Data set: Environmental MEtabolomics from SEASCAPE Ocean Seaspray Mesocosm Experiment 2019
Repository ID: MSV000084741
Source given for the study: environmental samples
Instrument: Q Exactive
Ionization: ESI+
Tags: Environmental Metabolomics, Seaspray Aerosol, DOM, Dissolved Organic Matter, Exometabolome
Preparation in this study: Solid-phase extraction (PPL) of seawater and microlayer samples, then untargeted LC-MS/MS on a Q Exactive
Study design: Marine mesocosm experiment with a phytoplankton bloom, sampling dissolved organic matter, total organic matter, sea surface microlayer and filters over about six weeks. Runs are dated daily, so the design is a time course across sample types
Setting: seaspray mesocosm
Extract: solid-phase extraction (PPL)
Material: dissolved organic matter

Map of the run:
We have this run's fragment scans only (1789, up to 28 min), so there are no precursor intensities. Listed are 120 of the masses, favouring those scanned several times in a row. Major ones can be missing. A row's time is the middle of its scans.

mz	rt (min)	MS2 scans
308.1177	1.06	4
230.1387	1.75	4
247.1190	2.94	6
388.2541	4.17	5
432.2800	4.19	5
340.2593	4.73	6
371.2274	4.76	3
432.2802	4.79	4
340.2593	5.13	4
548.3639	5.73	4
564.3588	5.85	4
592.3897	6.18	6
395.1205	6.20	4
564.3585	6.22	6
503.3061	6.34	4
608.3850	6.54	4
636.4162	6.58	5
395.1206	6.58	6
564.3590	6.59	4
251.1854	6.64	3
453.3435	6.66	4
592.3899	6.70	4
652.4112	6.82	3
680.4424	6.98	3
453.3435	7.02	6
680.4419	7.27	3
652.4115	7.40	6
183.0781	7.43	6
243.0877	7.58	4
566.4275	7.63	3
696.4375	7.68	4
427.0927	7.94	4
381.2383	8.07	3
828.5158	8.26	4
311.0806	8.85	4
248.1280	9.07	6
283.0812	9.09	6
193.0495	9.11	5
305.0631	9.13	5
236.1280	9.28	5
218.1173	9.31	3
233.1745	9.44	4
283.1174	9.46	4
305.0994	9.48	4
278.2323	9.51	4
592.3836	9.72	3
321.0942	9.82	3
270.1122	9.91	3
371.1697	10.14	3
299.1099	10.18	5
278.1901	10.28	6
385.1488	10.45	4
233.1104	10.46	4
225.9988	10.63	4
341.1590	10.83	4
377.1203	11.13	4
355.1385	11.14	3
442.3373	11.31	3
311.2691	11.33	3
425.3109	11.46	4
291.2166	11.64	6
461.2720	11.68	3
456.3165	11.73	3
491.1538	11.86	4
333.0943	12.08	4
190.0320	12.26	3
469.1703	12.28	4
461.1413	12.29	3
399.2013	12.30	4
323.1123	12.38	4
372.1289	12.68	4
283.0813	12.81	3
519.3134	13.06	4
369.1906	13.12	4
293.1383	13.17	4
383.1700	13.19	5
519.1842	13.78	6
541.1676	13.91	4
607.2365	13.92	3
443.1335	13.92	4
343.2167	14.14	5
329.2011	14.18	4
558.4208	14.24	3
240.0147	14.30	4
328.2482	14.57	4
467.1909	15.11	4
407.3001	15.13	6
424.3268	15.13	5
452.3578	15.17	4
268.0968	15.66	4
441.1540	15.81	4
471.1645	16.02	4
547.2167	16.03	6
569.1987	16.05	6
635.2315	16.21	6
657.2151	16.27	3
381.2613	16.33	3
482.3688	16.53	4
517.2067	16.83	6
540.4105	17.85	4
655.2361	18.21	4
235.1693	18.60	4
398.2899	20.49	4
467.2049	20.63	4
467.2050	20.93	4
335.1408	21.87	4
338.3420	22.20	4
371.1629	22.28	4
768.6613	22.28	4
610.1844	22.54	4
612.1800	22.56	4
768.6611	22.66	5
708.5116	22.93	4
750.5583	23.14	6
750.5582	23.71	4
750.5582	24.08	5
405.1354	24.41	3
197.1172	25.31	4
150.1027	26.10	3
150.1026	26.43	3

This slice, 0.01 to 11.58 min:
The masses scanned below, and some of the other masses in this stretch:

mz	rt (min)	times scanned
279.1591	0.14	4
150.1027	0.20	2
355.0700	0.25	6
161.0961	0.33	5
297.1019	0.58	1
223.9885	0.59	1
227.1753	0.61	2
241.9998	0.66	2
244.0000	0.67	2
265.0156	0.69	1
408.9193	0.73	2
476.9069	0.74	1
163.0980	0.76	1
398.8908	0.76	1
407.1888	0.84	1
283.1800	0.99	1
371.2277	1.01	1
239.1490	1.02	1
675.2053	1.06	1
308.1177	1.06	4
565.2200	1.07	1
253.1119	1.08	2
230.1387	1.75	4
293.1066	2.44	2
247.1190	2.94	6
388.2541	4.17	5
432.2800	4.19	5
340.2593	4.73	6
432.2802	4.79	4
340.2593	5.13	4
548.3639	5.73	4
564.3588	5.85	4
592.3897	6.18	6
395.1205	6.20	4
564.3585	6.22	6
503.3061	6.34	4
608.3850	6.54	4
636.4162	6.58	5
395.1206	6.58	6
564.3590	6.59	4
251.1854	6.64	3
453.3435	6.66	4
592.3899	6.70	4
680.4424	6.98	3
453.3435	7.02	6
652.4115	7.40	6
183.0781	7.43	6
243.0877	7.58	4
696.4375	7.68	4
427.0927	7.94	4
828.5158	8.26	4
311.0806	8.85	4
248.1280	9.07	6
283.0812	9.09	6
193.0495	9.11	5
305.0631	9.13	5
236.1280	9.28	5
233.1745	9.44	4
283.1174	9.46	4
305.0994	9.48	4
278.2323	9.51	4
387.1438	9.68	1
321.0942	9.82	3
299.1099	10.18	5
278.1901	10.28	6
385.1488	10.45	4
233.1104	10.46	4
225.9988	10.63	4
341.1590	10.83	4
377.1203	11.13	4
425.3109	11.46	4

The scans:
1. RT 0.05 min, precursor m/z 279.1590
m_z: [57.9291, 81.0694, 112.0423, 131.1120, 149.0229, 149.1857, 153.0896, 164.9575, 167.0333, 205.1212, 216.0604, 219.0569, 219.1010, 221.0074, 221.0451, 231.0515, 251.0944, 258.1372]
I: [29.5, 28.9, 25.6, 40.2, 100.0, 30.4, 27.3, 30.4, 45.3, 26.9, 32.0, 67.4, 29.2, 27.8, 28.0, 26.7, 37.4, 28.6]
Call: Composition C16H23O4+; not identified further.

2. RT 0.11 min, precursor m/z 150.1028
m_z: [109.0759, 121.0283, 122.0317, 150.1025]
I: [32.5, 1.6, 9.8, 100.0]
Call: Composition C8H12N3+; not identified further. A better scan would help confirm this.
Peak formulas, by exact mass:
- m/z 109.0759 C6H9N2+ loss of C2H3N
- m/z 150.1025 C8H12N3+ (precursor)

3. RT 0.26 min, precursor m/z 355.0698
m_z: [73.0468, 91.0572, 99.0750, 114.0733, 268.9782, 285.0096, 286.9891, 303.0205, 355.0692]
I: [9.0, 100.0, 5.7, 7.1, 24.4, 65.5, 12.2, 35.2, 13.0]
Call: Likely siloxane background ion. A better scan would help confirm this.

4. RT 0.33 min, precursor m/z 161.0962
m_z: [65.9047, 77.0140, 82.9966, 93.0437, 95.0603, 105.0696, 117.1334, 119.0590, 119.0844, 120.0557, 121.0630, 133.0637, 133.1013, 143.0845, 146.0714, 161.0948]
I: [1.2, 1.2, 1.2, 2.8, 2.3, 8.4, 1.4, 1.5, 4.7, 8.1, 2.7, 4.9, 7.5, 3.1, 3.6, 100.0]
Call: Composition C11H13O+; not identified further. A better scan would help confirm this.

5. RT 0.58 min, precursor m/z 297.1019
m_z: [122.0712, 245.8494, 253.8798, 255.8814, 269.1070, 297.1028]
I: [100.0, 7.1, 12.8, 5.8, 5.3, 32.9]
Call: Best ion formula, uncertain: C12H17N4O3S+. A better scan would help confirm this.
Peak formulas, by exact mass:
- m/z 122.0712 C6H8N3+
- m/z 269.1070 C11H17N4O2S+ loss of CO
- m/z 297.1028 C12H17N4O3S+ (precursor)

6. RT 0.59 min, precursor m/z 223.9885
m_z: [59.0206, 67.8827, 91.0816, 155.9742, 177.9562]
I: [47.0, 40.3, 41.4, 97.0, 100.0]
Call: Likely inorganic or metal-containing ion.

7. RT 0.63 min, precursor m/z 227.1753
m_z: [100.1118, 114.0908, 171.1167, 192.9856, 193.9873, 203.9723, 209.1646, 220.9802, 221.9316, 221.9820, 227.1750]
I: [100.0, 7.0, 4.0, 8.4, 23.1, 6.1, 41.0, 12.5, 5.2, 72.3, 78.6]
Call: Best ion formula, uncertain: C12H23N2O2+.
Peak formulas, by exact mass:
- m/z 100.1118 C6H14N+
- m/z 114.0908 C6H12NO+
- m/z 209.1646 C12H21N2O+ loss of H2O
- m/z 227.1750 C12H23N2O2+ (precursor)

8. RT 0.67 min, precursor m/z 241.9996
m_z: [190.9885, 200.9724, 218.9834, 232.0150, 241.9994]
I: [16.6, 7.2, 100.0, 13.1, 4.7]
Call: Likely inorganic or metal-containing ion.

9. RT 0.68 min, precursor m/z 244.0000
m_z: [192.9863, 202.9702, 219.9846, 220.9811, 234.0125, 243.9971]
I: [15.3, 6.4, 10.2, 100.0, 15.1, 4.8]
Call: Likely inorganic or metal-containing ion.

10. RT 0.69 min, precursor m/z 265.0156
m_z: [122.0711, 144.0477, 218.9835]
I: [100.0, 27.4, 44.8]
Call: Likely inorganic or metal-containing ion. A better scan would help confirm this.

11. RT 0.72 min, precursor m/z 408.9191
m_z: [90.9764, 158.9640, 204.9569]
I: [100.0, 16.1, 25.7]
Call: Likely inorganic or metal-containing ion.

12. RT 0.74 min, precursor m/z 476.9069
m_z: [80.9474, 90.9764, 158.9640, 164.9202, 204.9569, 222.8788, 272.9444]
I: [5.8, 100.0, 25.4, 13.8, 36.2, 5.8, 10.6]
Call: Likely inorganic or metal-containing ion.

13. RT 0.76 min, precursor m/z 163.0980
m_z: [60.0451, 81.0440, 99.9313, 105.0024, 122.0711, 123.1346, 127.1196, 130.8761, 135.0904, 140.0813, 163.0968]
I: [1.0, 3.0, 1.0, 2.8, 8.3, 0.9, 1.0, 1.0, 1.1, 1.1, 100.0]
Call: Best ion formula, uncertain: C8H11N4+. A better scan would help confirm this.
Peak formulas, by exact mass:
- m/z 81.0440 C4H5N2+ loss of C4H6N2
- m/z 122.0711 C6H8N3+ loss of C2H3N
- m/z 163.0968 C8H11N4+ (precursor)

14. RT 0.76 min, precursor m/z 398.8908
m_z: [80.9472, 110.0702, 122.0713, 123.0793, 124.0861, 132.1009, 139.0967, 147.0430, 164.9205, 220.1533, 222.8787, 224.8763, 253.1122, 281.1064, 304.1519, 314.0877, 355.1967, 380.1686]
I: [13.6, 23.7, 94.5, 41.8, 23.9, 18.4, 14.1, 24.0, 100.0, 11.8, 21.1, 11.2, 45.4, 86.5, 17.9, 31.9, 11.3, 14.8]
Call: Likely inorganic or metal-containing ion. A better scan would help confirm this.

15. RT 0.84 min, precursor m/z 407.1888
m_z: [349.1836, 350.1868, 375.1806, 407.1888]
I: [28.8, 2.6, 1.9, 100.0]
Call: Composition C16H32NaO10+; not identified further.
Peak formulas, by exact mass:
- m/z 349.1836 C14H30NaO8+ loss of C2H2O2
- m/z 407.1888 C16H32NaO10+ (precursor)

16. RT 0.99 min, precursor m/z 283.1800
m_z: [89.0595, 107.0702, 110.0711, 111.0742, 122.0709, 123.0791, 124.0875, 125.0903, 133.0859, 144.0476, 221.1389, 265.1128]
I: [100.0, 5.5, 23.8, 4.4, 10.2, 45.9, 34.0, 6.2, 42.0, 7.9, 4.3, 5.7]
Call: Fragments with one fitting formula: 133.0859 C6H13O3+, 107.0702 C4H11O3+, 89.0595 C4H9O2+. Ranked ion formulas (unconfirmed): C10H27N4O3S+, score 0.16.

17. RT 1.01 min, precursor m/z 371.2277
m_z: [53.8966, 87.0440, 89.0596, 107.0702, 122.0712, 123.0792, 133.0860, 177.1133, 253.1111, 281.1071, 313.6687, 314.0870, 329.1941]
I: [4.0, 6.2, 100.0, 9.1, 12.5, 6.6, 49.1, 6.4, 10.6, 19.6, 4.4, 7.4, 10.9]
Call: [M+H]+ of C16H34O9, probably Octaethylene glycol, OCCOCCOCCOCCOCCOCCOCCOCCO. A better scan would help confirm this.
Ranked candidates for C16H34O9 [M+H]+:
- 0.81 Octaethylene glycol, OCCOCCOCCOCCOCCOCCOCCOCCO
- 0.19 other
Peak formulas, by exact mass:
- m/z 87.0440 C4H7O2+
- m/z 89.0596 C4H9O2+ (piece *CCOCCO)
- m/z 107.0702 C4H11O3+ (piece *OCCOCCO)
- m/z 133.0860 C6H13O3+ (piece *CCOCCOCCO)

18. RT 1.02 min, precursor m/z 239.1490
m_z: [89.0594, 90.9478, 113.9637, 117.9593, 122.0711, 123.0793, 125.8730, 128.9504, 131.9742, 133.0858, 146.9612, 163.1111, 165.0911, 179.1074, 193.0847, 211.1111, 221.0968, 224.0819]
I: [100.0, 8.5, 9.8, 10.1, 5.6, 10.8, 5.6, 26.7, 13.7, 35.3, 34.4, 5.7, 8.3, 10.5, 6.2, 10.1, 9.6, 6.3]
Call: [M+H]+ of C10H22O6; a weak lead is pentaethylene glycol, OCCOCCOCCOCCOCCO or something close to it. Class: Organooxygen compounds.
Ranked candidates for C10H22O6 [M+H]+:
- 0.48 pentaethylene glycol, OCCOCCOCCOCCOCCO
- 0.52 other
Peak formulas, by exact mass:
- m/z 89.0594 C4H9O2+
- m/z 123.0793 C8H11O+
- m/z 133.0858 C6H13O3+

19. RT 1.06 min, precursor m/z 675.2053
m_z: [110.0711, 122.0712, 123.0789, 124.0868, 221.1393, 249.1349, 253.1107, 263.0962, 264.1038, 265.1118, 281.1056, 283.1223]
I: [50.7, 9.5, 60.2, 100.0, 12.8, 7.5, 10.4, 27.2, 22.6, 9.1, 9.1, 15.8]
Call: Fragments with one fitting formula: 124.0868 C6H10N3+, 122.0712 C6H8N3+, 110.0711 C5H8N3+.

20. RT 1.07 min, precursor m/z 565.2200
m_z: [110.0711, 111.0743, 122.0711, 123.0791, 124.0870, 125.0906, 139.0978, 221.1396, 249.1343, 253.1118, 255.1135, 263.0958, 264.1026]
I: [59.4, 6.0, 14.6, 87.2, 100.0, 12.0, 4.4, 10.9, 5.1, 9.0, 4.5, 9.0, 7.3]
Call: Fragments with one fitting formula: 124.0870 C6H10N3+, 122.0711 C6H8N3+, 110.0711 C5H8N3+.

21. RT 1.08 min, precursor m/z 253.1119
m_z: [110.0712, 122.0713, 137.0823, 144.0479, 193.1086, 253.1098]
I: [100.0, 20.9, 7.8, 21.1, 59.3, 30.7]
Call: Precursor ion composition C11H17N4OS+; no structure assigned.
Peak formulas, by exact mass:
- m/z 110.0712 C5H8N3+
- m/z 122.0713 C6H8N3+
- m/z 137.0823 C6H9N4+
- m/z 144.0479 C6H10NOS+
- m/z 193.1086 C9H13N4O+ loss of C2H4S
- m/z 253.1098 C11H17N4OS+ (precursor)

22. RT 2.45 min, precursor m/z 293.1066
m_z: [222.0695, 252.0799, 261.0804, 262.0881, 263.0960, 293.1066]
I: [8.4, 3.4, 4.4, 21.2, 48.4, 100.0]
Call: Best formula C13H16N4O2S as [M+H]+; not identified further.
Peak formulas, by exact mass:
- m/z 222.0695 C10H12N3OS+ loss of C3H5NO
- m/z 252.0799 C11H14N3O2S+ loss of C2H3N
- m/z 261.0804 C12H13N4OS+ loss of CH4O
- m/z 262.0881 C12H14N4OS+•
- m/z 263.0960 C12H15N4OS+ loss of CH2O
- m/z 293.1066 C13H17N4O2S+ (precursor)

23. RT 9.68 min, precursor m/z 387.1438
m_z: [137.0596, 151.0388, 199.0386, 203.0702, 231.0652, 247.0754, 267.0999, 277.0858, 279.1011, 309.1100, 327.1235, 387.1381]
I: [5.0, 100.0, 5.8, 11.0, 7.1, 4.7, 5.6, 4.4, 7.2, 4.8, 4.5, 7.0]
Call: Composition C21H23O7+; not identified further.
Peak formulas, by exact mass:
- m/z 137.0596 C8H9O2+
- m/z 151.0388 C8H7O3+
- m/z 199.0386 C12H7O3+
- m/z 203.0702 C12H11O3+
- m/z 231.0652 C13H11O4+
- m/z 277.0858 C18H13O3+
- m/z 279.1011 C18H15O3+
- m/z 327.1235 C19H19O5+ loss of C2H4O2

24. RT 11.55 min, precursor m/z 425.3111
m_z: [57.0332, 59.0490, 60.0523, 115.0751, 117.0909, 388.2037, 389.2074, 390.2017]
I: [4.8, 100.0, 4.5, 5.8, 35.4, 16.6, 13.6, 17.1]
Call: Formula C21H44O8, ion [M+H]+. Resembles PPG (7) (O(CC(C)OCC(C)OCC(C)OCC(C)O)C(C)COC(C)COC(C)CO) but not peak for peak; possibly an isomer. Class: Organooxygen compounds.
Peak formulas, by exact mass:
- m/z 57.0332 C3H5O+
- m/z 59.0490 C3H7O+
- m/z 115.0751 C6H11O2+
- m/z 117.0909 C6H13O2+

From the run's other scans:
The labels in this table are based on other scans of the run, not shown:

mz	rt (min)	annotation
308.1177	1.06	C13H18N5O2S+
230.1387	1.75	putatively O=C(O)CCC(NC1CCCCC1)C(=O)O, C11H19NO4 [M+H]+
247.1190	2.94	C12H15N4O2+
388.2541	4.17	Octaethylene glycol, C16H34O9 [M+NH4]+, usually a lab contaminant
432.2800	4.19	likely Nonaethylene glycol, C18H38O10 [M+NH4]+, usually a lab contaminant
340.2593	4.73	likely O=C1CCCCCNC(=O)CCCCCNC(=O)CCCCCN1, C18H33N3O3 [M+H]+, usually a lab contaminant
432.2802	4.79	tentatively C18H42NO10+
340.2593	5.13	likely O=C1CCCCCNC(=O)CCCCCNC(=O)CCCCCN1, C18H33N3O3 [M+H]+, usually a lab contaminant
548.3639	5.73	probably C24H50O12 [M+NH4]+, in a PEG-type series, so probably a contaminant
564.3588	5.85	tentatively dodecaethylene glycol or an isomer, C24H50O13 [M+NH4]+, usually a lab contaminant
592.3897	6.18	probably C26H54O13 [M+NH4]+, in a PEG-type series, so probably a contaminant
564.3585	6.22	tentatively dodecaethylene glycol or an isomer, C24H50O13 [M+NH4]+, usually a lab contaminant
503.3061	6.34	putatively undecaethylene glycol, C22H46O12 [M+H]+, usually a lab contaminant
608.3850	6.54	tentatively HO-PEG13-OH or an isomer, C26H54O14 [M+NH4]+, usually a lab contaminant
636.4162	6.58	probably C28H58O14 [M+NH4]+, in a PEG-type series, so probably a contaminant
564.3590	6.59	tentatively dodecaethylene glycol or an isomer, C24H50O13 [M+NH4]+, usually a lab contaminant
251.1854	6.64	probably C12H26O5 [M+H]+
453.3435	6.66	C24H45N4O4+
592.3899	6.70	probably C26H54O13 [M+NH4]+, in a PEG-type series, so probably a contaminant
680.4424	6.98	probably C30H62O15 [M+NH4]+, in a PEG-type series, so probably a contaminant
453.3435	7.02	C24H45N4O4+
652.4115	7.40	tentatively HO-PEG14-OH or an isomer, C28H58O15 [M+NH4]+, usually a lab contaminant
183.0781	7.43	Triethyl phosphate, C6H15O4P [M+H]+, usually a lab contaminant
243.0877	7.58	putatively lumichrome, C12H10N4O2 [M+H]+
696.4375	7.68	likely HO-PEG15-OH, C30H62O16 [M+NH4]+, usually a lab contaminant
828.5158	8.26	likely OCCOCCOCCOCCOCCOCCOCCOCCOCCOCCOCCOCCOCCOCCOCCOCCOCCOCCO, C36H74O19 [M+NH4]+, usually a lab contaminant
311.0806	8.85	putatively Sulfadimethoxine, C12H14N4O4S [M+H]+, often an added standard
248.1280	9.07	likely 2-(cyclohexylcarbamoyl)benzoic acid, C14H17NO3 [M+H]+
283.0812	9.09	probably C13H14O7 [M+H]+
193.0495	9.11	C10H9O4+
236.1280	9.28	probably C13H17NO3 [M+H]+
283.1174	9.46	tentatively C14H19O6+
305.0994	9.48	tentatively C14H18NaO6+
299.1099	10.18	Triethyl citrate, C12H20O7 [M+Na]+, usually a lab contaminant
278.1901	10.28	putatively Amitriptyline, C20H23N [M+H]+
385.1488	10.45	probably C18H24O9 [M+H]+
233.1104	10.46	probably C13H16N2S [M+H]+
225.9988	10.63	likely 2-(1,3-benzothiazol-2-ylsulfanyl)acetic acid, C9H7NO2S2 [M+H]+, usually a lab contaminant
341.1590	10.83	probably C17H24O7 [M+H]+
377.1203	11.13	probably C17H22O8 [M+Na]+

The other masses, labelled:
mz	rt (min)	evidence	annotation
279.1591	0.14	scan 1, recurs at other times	probably C16H23O4+ (perhaps background, or a peak's tail)
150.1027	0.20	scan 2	probably C8H12N3+
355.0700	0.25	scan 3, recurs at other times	probably a siloxane background ion (perhaps background, or a peak's tail)
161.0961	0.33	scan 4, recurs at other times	probably C11H13O+ (perhaps background, or a peak's tail)
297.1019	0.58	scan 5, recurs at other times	tentatively C12H17N4O3S+ (perhaps background, or a peak's tail)
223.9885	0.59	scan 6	probably an inorganic or metal-containing ion
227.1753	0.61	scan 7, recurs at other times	tentatively C12H23N2O2+ (perhaps background, or a peak's tail)
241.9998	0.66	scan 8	probably an inorganic or metal-containing ion
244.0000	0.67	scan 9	probably an inorganic or metal-containing ion
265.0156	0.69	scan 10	probably an inorganic or metal-containing ion
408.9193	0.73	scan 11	probably an inorganic or metal-containing ion
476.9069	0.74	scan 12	probably an inorganic or metal-containing ion
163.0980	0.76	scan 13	tentatively C8H11N4+
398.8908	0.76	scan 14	probably an inorganic or metal-containing ion
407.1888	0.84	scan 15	C16H32NaO10+
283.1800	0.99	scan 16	unlabelled
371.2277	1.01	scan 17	likely Octaethylene glycol, C16H34O9 [M+H]+, usually a lab contaminant
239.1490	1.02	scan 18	tentatively pentaethylene glycol or an isomer, C10H22O6 [M+H]+, usually a lab contaminant
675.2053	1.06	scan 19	unlabelled
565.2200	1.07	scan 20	unlabelled
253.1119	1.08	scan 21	C11H17N4OS+
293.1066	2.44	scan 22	probably C13H16N4O2S [M+H]+
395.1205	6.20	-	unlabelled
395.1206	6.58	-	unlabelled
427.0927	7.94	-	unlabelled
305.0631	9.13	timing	probably [M+Na]+ of the molecule that gives 283.0812 (C13H14O7)
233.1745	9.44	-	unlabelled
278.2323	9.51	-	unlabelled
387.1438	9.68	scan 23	C21H23O7+
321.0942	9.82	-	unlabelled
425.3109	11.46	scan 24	tentatively PPG (7) or an isomer, C21H44O8 [M+H]+, usually a lab contaminant

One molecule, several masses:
- At 9.09 min, 2 masses probably come from one molecule, C13H14O7: 283.0812 [M+H]+ and 305.0631 [M+Na]+.